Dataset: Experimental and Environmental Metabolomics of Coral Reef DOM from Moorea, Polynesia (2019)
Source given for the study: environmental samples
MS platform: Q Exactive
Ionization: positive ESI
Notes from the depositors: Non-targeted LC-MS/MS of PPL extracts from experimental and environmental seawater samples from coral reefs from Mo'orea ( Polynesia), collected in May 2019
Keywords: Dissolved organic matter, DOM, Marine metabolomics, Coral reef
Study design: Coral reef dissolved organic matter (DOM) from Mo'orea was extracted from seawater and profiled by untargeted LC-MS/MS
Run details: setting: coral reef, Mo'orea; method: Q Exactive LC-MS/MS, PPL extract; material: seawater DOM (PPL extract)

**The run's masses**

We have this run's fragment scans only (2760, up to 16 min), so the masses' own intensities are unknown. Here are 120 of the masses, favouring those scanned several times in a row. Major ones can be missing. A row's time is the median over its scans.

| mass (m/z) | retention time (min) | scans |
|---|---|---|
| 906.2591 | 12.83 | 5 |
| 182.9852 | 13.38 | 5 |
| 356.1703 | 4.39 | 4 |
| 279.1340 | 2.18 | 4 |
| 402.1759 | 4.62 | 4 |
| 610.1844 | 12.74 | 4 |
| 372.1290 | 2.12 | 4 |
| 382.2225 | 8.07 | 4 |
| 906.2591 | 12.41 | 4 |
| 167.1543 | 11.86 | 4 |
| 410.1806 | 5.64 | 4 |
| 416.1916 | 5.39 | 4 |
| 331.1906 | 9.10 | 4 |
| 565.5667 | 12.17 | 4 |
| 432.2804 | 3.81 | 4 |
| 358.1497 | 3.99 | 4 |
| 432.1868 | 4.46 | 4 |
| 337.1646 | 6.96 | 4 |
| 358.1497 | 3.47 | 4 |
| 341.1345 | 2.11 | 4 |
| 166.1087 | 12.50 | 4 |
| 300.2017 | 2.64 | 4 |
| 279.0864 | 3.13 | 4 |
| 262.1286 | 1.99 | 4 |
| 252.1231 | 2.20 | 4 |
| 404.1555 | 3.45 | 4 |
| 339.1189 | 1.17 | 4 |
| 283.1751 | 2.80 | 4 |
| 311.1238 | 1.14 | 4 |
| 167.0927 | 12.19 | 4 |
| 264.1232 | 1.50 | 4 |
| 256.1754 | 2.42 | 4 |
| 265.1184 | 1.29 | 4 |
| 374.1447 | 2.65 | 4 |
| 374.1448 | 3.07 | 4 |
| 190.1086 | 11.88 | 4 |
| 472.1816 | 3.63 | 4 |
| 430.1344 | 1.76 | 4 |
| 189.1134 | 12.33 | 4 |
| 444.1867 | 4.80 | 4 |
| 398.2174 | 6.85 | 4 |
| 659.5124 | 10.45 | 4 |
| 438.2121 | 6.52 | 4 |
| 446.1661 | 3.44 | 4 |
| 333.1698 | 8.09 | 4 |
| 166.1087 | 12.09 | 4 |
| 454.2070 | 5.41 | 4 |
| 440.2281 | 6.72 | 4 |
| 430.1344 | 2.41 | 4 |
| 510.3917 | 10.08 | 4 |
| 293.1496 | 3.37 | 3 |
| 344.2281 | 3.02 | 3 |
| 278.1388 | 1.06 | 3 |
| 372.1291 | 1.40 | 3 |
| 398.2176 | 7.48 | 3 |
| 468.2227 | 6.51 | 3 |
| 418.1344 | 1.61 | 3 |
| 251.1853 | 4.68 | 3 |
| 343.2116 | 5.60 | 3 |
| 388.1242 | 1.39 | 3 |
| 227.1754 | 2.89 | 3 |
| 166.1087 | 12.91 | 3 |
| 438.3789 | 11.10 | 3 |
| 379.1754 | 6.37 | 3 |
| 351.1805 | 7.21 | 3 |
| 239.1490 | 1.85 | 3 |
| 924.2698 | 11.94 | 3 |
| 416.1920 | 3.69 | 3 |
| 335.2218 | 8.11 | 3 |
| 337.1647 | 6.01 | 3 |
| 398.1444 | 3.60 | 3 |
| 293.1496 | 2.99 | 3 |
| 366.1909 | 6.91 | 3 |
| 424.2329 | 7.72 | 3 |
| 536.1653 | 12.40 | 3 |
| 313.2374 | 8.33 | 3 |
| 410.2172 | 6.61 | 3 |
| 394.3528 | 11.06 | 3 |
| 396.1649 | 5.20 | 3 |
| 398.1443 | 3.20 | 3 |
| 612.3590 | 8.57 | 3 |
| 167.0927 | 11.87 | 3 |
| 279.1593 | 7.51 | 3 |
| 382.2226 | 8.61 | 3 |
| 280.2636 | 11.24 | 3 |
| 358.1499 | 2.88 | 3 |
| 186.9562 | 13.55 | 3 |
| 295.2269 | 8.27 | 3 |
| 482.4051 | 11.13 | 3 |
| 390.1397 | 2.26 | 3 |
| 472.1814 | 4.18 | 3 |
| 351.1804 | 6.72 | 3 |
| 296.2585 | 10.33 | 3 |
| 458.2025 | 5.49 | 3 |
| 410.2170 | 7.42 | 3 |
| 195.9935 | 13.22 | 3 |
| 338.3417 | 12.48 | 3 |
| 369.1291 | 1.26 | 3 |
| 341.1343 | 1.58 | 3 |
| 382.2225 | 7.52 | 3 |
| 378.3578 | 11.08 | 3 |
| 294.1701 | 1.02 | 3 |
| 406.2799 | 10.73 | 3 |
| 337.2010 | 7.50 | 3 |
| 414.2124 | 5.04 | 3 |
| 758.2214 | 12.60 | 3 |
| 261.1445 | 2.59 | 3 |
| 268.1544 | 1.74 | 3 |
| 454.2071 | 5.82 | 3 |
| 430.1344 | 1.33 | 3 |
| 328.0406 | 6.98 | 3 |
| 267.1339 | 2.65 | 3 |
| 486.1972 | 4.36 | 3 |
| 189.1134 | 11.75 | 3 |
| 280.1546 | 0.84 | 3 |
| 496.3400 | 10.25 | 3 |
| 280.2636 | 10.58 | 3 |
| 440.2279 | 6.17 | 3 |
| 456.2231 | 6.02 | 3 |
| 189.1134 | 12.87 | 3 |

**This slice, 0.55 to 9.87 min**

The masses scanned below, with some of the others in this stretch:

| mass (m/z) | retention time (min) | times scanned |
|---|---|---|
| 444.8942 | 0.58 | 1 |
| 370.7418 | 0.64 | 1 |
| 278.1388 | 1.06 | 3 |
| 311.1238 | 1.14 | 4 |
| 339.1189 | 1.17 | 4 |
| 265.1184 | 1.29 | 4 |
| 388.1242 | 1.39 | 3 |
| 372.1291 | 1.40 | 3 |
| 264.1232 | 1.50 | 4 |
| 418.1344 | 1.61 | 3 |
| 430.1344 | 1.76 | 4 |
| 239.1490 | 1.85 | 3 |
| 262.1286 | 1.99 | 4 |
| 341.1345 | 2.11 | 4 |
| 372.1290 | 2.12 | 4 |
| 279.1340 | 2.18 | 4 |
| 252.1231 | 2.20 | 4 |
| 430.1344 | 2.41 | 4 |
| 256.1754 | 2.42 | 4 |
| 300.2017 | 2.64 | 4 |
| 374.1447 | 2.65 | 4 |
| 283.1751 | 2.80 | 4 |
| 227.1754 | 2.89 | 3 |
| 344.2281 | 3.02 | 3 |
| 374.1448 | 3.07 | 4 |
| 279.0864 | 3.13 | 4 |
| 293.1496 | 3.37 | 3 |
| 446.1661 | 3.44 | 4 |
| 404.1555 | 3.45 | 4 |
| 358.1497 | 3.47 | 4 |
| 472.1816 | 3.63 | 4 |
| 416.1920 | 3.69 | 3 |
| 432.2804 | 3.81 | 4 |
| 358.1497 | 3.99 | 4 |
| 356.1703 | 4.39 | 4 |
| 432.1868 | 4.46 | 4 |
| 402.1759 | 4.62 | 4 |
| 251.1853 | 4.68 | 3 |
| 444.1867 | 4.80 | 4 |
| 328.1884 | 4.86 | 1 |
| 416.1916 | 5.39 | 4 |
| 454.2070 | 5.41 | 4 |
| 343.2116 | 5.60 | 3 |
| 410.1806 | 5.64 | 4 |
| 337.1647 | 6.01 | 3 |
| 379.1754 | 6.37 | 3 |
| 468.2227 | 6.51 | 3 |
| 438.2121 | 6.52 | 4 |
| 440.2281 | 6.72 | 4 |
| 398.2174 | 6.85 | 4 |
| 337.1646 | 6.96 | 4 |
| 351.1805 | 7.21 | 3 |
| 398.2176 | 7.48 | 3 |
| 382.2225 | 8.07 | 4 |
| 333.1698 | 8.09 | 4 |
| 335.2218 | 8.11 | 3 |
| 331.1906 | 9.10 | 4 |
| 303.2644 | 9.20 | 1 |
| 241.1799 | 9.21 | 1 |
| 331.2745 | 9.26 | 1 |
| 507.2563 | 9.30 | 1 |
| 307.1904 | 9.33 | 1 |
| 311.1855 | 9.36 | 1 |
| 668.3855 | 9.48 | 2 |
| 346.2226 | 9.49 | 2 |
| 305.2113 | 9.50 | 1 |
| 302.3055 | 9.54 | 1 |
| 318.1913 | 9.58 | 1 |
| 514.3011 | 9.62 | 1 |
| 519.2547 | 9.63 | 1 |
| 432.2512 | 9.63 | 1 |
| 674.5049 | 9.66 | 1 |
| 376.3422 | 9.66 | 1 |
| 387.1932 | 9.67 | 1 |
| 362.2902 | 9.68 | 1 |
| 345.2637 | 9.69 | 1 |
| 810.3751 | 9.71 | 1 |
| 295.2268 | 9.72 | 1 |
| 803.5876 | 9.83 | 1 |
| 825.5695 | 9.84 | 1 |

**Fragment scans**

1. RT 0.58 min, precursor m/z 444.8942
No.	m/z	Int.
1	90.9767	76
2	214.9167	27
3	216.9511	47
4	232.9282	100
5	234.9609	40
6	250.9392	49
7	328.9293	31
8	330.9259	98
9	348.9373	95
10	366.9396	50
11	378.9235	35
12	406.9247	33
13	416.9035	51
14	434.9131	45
Reads as inorganic or metal-containing ion. Estimated probability 0.65.

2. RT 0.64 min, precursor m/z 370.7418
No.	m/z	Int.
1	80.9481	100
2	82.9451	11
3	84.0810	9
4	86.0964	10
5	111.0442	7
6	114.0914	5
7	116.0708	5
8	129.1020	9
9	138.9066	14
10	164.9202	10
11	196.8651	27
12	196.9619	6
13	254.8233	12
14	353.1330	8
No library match. No formula scored well. Low-mass fragments fit 129.1020 C6H13N2O+, 114.0914 C6H12NO+, 111.0442 C6H7O2+, 86.0964 C5H12N+, 84.0810 C5H10N+.

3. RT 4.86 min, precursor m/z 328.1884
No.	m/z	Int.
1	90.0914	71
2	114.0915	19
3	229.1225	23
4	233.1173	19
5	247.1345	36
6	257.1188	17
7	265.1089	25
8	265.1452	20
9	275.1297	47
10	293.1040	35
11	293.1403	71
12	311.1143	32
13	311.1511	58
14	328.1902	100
Reads as calcium adduct ion (CaC12H31N3O3Na+). Estimated probability 0.55.

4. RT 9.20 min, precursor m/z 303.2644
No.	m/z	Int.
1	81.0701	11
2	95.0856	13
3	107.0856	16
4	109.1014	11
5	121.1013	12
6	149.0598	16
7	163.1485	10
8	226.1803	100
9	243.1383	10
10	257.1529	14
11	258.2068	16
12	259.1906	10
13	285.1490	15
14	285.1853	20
Best ion formula, uncertain: C16H35N2O3+. Estimated probability 0.60.
Peak assignments: m/z 81.0701 C6H9+; m/z 95.0856 C7H11+; m/z 107.0856 C8H11+; m/z 109.1014 C8H13+; m/z 121.1013 C9H13+; m/z 163.1485 C12H19+; m/z 226.1803 C13H24NO2+; m/z 258.2068 C14H28NO3+ (loss of C2H7N)

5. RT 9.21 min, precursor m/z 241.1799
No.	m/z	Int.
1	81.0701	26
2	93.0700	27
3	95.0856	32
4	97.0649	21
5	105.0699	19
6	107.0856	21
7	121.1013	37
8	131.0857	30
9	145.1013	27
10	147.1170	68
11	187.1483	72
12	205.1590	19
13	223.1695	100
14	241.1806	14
A weak lead: FA 14:2;O, C14H24O3, [M+H]+. Estimated probability 0.51.
Peak assignments: m/z 81.0701 C6H9+; m/z 93.0700 C7H9+; m/z 95.0856 C7H11+; m/z 97.0649 C6H9O+; m/z 105.0699 C8H9+; m/z 107.0856 C8H11+; m/z 121.1013 C9H13+; m/z 131.0857 C10H11+; m/z 145.1013 C11H13+; m/z 147.1170 C11H15+; m/z 187.1483 C14H19+ (loss of 3 H2O); m/z 205.1590 C14H21O+ (loss of 2 H2O); m/z 223.1695 C14H23O2+ (loss of H2O); m/z 241.1806 precursor

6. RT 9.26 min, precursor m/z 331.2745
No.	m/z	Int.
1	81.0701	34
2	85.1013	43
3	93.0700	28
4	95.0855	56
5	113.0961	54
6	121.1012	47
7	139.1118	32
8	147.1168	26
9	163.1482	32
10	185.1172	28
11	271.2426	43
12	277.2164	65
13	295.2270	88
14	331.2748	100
Best ion formula, uncertain: C21H35N2O+. This ion alone may not settle the call. Estimated probability 0.55.
Peak assignments: m/z 81.0701 C6H9+; m/z 85.1013 C6H13+; m/z 93.0700 C7H9+; m/z 95.0855 C7H11+; m/z 113.0961 C7H13O+; m/z 121.1012 C9H13+; m/z 139.1118 C9H15O+; m/z 147.1168 C11H15+; m/z 163.1482 C12H19+; m/z 271.2426 C20H31+ (loss of CH4N2O); m/z 331.2748 precursor

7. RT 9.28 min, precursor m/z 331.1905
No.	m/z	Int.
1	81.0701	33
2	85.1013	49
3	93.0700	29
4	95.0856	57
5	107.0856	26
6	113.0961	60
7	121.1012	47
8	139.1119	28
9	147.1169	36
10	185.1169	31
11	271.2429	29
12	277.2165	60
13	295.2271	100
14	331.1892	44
The ion is C20H27O4+. Estimated probability 0.99.
Peak assignments: m/z 81.0701 C6H9+; m/z 85.1013 C6H13+; m/z 93.0700 C7H9+; m/z 95.0856 C7H11+; m/z 107.0856 C8H11+; m/z 113.0961 C7H13O+; m/z 121.1012 C9H13+; m/z 139.1119 C9H15O+; m/z 147.1169 C11H15+; m/z 185.1169 C10H17O3+; m/z 331.1892 precursor

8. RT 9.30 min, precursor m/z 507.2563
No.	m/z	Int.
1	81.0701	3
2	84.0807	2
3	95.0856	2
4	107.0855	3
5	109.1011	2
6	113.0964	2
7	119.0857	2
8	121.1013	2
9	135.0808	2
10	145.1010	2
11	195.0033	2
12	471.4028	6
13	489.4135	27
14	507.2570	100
The ion is C25H40NaO9+. This ion alone may not settle the call.

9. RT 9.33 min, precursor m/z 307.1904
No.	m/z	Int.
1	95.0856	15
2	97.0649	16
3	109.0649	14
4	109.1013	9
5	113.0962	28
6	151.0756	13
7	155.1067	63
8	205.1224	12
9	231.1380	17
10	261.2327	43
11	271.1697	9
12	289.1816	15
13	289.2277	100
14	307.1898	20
Best ion formula, uncertain: C18H27O4+. Estimated probability 0.56.
Peak assignments: m/z 95.0856 C7H11+; m/z 97.0649 C6H9O+; m/z 109.0649 C7H9O+; m/z 109.1013 C8H13+; m/z 113.0962 C7H13O+; m/z 151.0756 C9H11O2+; m/z 155.1067 C9H15O2+; m/z 205.1224 C13H17O2+; m/z 231.1380 C15H19O2+ (loss of C3H8O2); m/z 271.1697 C18H23O2+ (loss of 2 H2O); m/z 307.1898 precursor

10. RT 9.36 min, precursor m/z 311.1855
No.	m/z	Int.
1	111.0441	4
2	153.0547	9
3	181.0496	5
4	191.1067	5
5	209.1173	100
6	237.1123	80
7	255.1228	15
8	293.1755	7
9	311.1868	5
Likely formula C17H26O5 ([M+H]+, ion C17H27O5+). Estimated probability 0.83.
Peak assignments: m/z 111.0441 C6H7O2+; m/z 153.0547 C8H9O3+; m/z 181.0496 C9H9O4+; m/z 191.1067 C12H15O2+; m/z 209.1173 C12H17O3+; m/z 237.1123 C13H17O4+ (loss of C4H10O); m/z 255.1228 C13H19O5+ (loss of C4H8); m/z 293.1755 C17H25O4+ (loss of H2O); m/z 311.1868 precursor

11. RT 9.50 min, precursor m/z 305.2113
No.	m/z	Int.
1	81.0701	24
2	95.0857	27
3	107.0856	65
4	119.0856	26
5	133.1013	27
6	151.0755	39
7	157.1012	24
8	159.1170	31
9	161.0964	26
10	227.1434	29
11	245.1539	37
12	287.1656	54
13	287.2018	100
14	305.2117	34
The ion is C19H29O3+. Estimated probability 1.00.
Peak assignments: m/z 81.0701 C6H9+; m/z 95.0857 C7H11+; m/z 107.0856 C8H11+; m/z 119.0856 C9H11+; m/z 133.1013 C10H13+; m/z 151.0755 C9H11O2+; m/z 157.1012 C12H13+; m/z 159.1170 C12H15+; m/z 161.0964 C11H13O+; m/z 227.1434 C16H19O+; m/z 245.1539 C16H21O2+ (loss of C3H8O); m/z 305.2117 precursor

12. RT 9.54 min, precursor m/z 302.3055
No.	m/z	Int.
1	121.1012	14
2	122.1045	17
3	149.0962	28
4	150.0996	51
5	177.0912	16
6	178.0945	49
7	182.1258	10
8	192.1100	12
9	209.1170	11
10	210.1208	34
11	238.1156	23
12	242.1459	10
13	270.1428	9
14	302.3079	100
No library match. No formula scored well.

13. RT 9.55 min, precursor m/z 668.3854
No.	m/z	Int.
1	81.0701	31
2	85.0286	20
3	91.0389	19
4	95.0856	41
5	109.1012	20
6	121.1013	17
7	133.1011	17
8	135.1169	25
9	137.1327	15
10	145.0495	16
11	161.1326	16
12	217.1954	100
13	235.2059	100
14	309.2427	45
Best ion formula, uncertain: C31H58NO14+.
Peak assignments: m/z 81.0701 C6H9+; m/z 85.0286 C4H5O2+; m/z 91.0389 C3H7O3+; m/z 95.0856 C7H11+; m/z 109.1012 C8H13+; m/z 121.1013 C9H13+; m/z 133.1011 C10H13+; m/z 135.1169 C10H15+; m/z 137.1327 C10H17+; m/z 145.0495 C6H9O4+; m/z 161.1326 C12H17+; m/z 217.1954 C16H25+; m/z 235.2059 C16H27O+; m/z 309.2427 C19H33O3+

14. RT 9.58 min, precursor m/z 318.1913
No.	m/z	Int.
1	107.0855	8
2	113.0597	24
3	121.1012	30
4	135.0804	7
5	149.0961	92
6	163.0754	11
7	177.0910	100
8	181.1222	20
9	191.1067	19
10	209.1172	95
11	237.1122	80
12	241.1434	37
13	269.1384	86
Likely formula C15H24O6 ([M+NH4]+, ion C15H28NO6+). Estimated probability 1.00.
Peak assignments: m/z 107.0855 C8H11+; m/z 113.0597 C6H9O2+; m/z 121.1012 C9H13+; m/z 135.0804 C9H11O+; m/z 149.0961 C10H13O+; m/z 163.0754 C10H11O2+; m/z 181.1222 C11H17O2+; m/z 191.1067 C12H15O2+; m/z 209.1172 C12H17O3+; m/z 237.1122 C13H17O4+; m/z 241.1434 C13H21O4+ (loss of C2H7NO2); m/z 269.1384 C14H21O5+

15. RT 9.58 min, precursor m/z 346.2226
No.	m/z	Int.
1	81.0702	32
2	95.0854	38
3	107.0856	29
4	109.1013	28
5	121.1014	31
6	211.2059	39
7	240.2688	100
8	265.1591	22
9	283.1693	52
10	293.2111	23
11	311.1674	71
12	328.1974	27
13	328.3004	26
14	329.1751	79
The ion is C17H32NO6+. This scan alone may not settle the call.

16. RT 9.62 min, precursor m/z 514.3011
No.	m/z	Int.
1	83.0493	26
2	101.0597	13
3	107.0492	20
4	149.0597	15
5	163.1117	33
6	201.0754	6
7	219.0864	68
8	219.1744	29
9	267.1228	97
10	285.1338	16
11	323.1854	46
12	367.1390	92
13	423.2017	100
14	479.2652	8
Likely formula C26H40O9 ([M+NH4]+, ion C26H44NO9+). Estimated probability 0.97. Likely class: Benzene and substituted derivatives.
Peak assignments: m/z 83.0493 C5H7O+; m/z 101.0597 C5H9O2+; m/z 107.0492 C7H7O+; m/z 149.0597 C9H9O2+; m/z 163.1117 C11H15O+; m/z 201.0754 C9H13O5+; m/z 219.0864 C9H15O6+; m/z 219.1744 C15H23O+; m/z 267.1228 C14H19O5+; m/z 285.1338 C14H21O6+; m/z 323.1854 C18H27O5+; m/z 479.2652 C26H39O8+ (loss of H2O + NH3)
Chance of each structure for C26H40O9 [M+NH4]+: CC(C)(C)c1cc(CCC(=O)OCC(CO)(CO)COC(=O)CCC(=O)O)cc(C(C)(C)C)c1O (in silico) 0.17; not listed 0.83

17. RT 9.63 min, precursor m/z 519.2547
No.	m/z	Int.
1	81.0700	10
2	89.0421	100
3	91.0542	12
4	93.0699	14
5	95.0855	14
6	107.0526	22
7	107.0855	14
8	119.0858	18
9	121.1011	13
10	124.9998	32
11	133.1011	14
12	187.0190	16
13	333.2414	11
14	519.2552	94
Elutes with scan 16, and together they fit one molecule, C26H40O9, as [M+NH4]+ there and [M+Na]+ here. The ion is then C26H40NaO9+.
Peak assignments: m/z 81.0700 C6H9+; m/z 91.0542 C7H7+; m/z 93.0699 C7H9+; m/z 95.0855 C7H11+; m/z 107.0855 C8H11+; m/z 119.0858 C9H11+; m/z 121.1011 C9H13+; m/z 133.1011 C10H13+; m/z 519.2552 precursor

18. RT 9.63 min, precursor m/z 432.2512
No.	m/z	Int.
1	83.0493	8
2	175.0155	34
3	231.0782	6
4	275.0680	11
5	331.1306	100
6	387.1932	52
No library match. Tentative formulas, best first: C21H39NO6P+, score 0.60. If right, neutral C21H38NO6P, [M+H]+. Under C21H39NO6P+: peaks explained: 387.1932 C19H32O6P+, 331.1306 C15H24O6P+, 275.0680 C11H16O6P+, 231.0782 C10H16O4P+, 175.0155 C6H8O4P+, 83.0493 C5H7O+. Neutral losses: C2H7N to 387.1932.

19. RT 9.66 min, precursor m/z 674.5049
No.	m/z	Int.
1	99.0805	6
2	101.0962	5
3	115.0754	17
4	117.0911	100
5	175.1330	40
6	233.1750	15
Likely PPG (11), CC(O)COC(C)COC(C)COC(C)COC(C)COC(C)COC(C)COC(C)COC(C)COC(C)COC(C)CO (C33H68O12, [M+NH4]+). Estimated probability 0.71. Likely class: Organooxygen compounds.
Peak assignments: m/z 99.0805 C6H11O+; m/z 101.0962 C6H13O+; m/z 115.0754 C6H11O2+; m/z 117.0911 C6H13O2+; m/z 175.1330 C9H19O3+; m/z 233.1750 C12H25O4+
Chance of each structure for C33H68O12 [M+NH4]+: PPG (11), CC(O)COC(C)COC(C)COC(C)COC(C)COC(C)COC(C)COC(C)COC(C)COC(C)COC(C)CO 0.71; not listed 0.29

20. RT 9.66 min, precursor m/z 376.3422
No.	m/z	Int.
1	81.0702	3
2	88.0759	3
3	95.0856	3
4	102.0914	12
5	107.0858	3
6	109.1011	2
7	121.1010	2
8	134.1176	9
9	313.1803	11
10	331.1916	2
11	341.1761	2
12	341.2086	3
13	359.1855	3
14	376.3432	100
Likely formula C21H46NO4 ([M]+, ion C21H46NO4+). This scan alone may not settle the call. Estimated probability 0.90.
Peak assignments: m/z 81.0702 C6H9+; m/z 88.0759 C4H10NO+; m/z 95.0856 C7H11+; m/z 102.0914 C5H12NO+; m/z 107.0858 C8H11+; m/z 109.1011 C8H13+; m/z 121.1010 C9H13+; m/z 134.1176 C6H16NO2+; m/z 376.3432 precursor
Chance of each structure for C21H46NO4 [M]+: CCCCCCCCCCCCOCC(O)C[N+](C)(CCO)CCCO (in silico) 0.06; CCCCCCCCCCCCOCC(O)C[N+](CC)(CCO)CCO 0.04; not listed 0.90

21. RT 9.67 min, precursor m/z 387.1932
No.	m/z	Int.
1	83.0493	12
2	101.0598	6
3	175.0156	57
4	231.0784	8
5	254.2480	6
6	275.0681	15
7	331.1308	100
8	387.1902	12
Likely formula C21H26N2O5 ([M+H]+, ion C21H27N2O5+).

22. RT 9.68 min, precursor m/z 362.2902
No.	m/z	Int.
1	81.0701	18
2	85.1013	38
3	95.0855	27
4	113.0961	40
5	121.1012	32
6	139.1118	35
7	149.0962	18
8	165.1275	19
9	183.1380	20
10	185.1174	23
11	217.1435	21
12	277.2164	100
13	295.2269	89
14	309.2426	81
A weak lead: FA 18:1;O3 methyl ester, C19H36O5, [M+NH4]+. Estimated probability 0.56.
Peak assignments: m/z 81.0701 C6H9+; m/z 85.1013 C6H13+; m/z 95.0855 C7H11+; m/z 113.0961 C7H13O+; m/z 121.1012 C9H13+; m/z 139.1118 C9H15O+; m/z 149.0962 C10H13O+; m/z 165.1275 C11H17O+; m/z 183.1380 C11H19O2+; m/z 185.1174 C10H17O3+; m/z 217.1435 C11H21O4+; m/z 277.2164 C18H29O2+; m/z 295.2269 C18H31O3+; m/z 309.2426 C19H33O3+ (loss of 2 H2O + NH3)

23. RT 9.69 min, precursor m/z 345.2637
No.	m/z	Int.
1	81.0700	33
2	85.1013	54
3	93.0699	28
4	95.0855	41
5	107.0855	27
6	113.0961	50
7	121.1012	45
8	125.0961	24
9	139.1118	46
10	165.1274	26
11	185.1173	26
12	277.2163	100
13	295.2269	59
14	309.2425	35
Comes out with scan 22, and the two masses fit one molecule, C19H36O5, as [M+NH4]+ there and [M+H]+ here. A weak lead: FA 18:1;O3 methyl ester, C19H36O5, [M+H]+. Estimated probability 0.54.
Peak assignments: m/z 81.0700 C6H9+; m/z 85.1013 C6H13+; m/z 93.0699 C7H9+; m/z 95.0855 C7H11+; m/z 107.0855 C8H11+; m/z 113.0961 C7H13O+; m/z 121.1012 C9H13+; m/z 125.0961 C8H13O+; m/z 139.1118 C9H15O+; m/z 165.1274 C11H17O+; m/z 185.1173 C10H17O3+; m/z 277.2163 C18H29O2+; m/z 295.2269 C18H31O3+; m/z 309.2425 C19H33O3+ (loss of 2 H2O)

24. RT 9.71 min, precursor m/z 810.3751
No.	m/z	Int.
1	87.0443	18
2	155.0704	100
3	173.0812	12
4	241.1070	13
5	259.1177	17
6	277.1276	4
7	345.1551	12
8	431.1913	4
Likely CC(O)CC(=O)OC(C)CC(=O)OC(C)CC(=O)OC(C)CC(=O)OC(C)CC(=O)OC(C)CC(=O)OC(C)CC(=O)OC(C)CC(=O)OC(C)CC(=O)O (C36H56O19, [M+NH4]+). Estimated probability 0.75. Likely class: Carboxylic acids and derivatives.
Peak assignments: m/z 87.0443 C4H7O2+; m/z 155.0704 C8H11O3+; m/z 173.0812 C8H13O4+; m/z 241.1070 C12H17O5+; m/z 259.1177 C12H19O6+; m/z 277.1276 C12H21O7+; m/z 345.1551 C16H25O8+; m/z 431.1913 C20H31O10+
Chance of each structure for C36H56O19 [M+NH4]+: CC(O)CC(=O)OC(C)CC(=O)OC(C)CC(=O)OC(C)CC(=O)OC(C)CC(=O)OC(C)CC(=O)OC(C)CC(=O)OC(C)CC(=O)OC(C)CC(=O)O 0.75; not listed 0.25

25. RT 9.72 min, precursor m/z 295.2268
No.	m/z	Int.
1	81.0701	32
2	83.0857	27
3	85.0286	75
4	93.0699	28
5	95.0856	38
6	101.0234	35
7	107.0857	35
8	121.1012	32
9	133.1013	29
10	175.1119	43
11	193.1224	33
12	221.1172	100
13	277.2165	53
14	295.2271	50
The ion is C18H31O3+. This scan alone may not settle the call. Estimated probability 0.98.
Peak assignments: m/z 81.0701 C6H9+; m/z 83.0857 C6H11+; m/z 85.0286 C4H5O2+; m/z 93.0699 C7H9+; m/z 95.0856 C7H11+; m/z 101.0234 C4H5O3+; m/z 107.0857 C8H11+; m/z 121.1012 C9H13+; m/z 133.1013 C10H13+; m/z 193.1224 C12H17O2+; m/z 277.2165 C18H29O2+ (loss of H2O); m/z 295.2271 precursor

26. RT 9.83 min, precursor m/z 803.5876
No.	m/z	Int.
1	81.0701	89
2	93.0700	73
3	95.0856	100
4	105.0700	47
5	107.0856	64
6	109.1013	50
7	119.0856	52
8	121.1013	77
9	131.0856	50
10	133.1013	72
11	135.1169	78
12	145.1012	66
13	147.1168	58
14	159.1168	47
Best ion formula, uncertain: C44H83O12+. Estimated probability 0.50.
Peak assignments: m/z 81.0701 C6H9+; m/z 93.0700 C7H9+; m/z 95.0856 C7H11+; m/z 105.0700 C8H9+; m/z 107.0856 C8H11+; m/z 109.1013 C8H13+; m/z 119.0856 C9H11+; m/z 121.1013 C9H13+; m/z 131.0856 C10H11+; m/z 133.1013 C10H13+; m/z 135.1169 C10H15+; m/z 145.1012 C11H13+; m/z 147.1168 C11H15+; m/z 159.1168 C12H15+

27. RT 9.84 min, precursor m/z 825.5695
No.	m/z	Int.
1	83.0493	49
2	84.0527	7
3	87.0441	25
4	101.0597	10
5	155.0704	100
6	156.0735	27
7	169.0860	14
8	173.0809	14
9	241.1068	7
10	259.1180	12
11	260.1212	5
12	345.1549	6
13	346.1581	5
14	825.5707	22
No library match. No formula scored well. Low-mass fragments fit 173.0809 C8H13O4+, 169.0860 C9H13O3+, 155.0704 C8H11O3+, 101.0597 C5H9O2+, 87.0441 C4H7O2+, 83.0493 C5H7O+.

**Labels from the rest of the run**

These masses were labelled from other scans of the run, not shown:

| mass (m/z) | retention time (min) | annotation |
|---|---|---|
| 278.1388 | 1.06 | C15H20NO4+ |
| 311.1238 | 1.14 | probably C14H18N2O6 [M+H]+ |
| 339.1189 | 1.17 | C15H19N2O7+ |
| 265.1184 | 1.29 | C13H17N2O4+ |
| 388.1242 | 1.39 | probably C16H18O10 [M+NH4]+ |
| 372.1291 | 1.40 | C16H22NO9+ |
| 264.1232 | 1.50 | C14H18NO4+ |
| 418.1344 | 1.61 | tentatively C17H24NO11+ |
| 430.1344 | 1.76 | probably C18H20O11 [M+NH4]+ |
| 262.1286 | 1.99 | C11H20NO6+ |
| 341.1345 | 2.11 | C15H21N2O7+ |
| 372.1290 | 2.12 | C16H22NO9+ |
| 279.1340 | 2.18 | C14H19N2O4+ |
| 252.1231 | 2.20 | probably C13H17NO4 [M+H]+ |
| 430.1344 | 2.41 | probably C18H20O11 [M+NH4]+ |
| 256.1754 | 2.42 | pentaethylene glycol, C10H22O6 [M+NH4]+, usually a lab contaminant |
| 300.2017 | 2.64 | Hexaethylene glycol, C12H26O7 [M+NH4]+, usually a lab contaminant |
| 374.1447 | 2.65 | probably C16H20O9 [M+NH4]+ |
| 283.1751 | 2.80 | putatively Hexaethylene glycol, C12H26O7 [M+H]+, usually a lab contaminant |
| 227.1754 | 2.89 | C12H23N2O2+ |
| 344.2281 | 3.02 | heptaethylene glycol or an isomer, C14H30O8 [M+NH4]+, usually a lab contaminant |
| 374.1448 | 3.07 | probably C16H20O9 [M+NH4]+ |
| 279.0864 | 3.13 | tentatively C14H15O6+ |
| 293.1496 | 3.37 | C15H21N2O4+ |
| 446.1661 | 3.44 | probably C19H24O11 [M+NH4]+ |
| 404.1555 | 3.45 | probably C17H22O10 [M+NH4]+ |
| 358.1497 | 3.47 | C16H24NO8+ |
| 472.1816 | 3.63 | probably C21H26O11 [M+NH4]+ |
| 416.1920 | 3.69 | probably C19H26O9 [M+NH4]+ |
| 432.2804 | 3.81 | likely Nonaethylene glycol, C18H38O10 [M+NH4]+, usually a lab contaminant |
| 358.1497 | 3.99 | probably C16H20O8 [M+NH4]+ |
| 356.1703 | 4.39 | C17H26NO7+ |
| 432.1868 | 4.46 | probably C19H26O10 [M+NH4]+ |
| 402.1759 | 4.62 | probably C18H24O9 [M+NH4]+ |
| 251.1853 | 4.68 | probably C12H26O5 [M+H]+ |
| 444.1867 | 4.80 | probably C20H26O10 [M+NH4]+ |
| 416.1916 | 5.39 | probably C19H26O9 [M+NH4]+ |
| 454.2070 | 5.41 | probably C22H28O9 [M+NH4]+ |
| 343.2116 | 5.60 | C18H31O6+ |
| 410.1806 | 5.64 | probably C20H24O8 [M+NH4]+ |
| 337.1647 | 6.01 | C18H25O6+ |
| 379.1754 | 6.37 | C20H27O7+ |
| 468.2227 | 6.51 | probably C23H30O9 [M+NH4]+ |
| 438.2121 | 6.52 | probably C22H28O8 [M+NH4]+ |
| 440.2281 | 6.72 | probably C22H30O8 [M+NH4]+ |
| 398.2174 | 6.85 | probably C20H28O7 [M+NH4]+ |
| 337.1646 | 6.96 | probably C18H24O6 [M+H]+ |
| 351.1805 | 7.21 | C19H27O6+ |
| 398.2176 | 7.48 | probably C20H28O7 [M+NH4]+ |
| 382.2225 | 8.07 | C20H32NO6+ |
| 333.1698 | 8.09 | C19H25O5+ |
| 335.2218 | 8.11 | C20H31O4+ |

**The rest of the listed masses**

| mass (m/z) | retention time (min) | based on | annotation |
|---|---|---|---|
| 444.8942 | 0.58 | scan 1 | probably an inorganic or metal-containing ion |
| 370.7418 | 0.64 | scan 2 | unknown |
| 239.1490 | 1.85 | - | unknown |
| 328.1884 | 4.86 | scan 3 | probably a calcium adduct ion |
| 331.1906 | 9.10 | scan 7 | C20H27O4+ |
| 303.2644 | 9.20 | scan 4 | tentatively C16H35N2O3+ |
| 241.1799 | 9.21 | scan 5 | tentatively FA 14:2;O, C14H24O3 [M+H]+ |
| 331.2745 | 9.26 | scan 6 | tentatively C21H35N2O+ |
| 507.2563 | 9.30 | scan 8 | probably C25H40NaO9+ |
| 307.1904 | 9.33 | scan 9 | tentatively C18H27O4+ |
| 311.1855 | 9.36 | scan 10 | probably C17H26O5 [M+H]+ |
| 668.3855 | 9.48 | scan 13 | tentatively C31H58NO14+ |
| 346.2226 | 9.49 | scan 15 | probably C17H32NO6+ |
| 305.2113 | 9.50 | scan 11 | C19H29O3+ |
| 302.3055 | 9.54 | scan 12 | unknown |
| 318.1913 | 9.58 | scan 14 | probably C15H24O6 [M+NH4]+ |
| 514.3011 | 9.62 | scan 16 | probably C26H40O9 [M+NH4]+ |
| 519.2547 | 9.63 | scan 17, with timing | probably [M+Na]+ of the molecule that gives 514.3011 (C26H40O9) |
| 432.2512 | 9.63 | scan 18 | unknown |
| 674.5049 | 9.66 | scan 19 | likely PPG (11), C33H68O12 [M+NH4]+, usually a lab contaminant |
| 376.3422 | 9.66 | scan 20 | probably C21H46NO4 [M]+ |
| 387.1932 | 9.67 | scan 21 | probably C21H26N2O5 [M+H]+ |
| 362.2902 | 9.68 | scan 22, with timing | probably [M+NH4]+ of the molecule that gives 345.2637 (tentatively FA 18:1;O3 methyl ester) |
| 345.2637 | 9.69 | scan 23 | tentatively FA 18:1;O3 methyl ester, C19H36O5 [M+H]+ |
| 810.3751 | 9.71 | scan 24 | likely CC(O)CC(=O)OC(C)CC(=O)OC(C)CC(=O)OC(C)CC(=O)OC(C)CC(=O)OC(C)CC(=O)OC(C)CC(=O)OC(C)CC(=O)OC(C)CC(=O)O, C36H56O19 [M+NH4]+, usually a lab contaminant |
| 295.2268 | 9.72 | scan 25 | probably C18H31O3+ |
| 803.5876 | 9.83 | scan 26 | tentatively C44H83O12+ |
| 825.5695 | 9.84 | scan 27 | unknown |

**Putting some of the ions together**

- At 9.62 min, 2 masses probably come from one molecule, C26H40O9: 514.3011 [M+NH4]+ and 519.2547 [M+Na]+.
- At 9.69 min, 2 masses probably come from one molecule, tentatively FA 18:1;O3 methyl ester (C19H36O5): 345.2637 [M+H]+ and 362.2902 [M+NH4]+.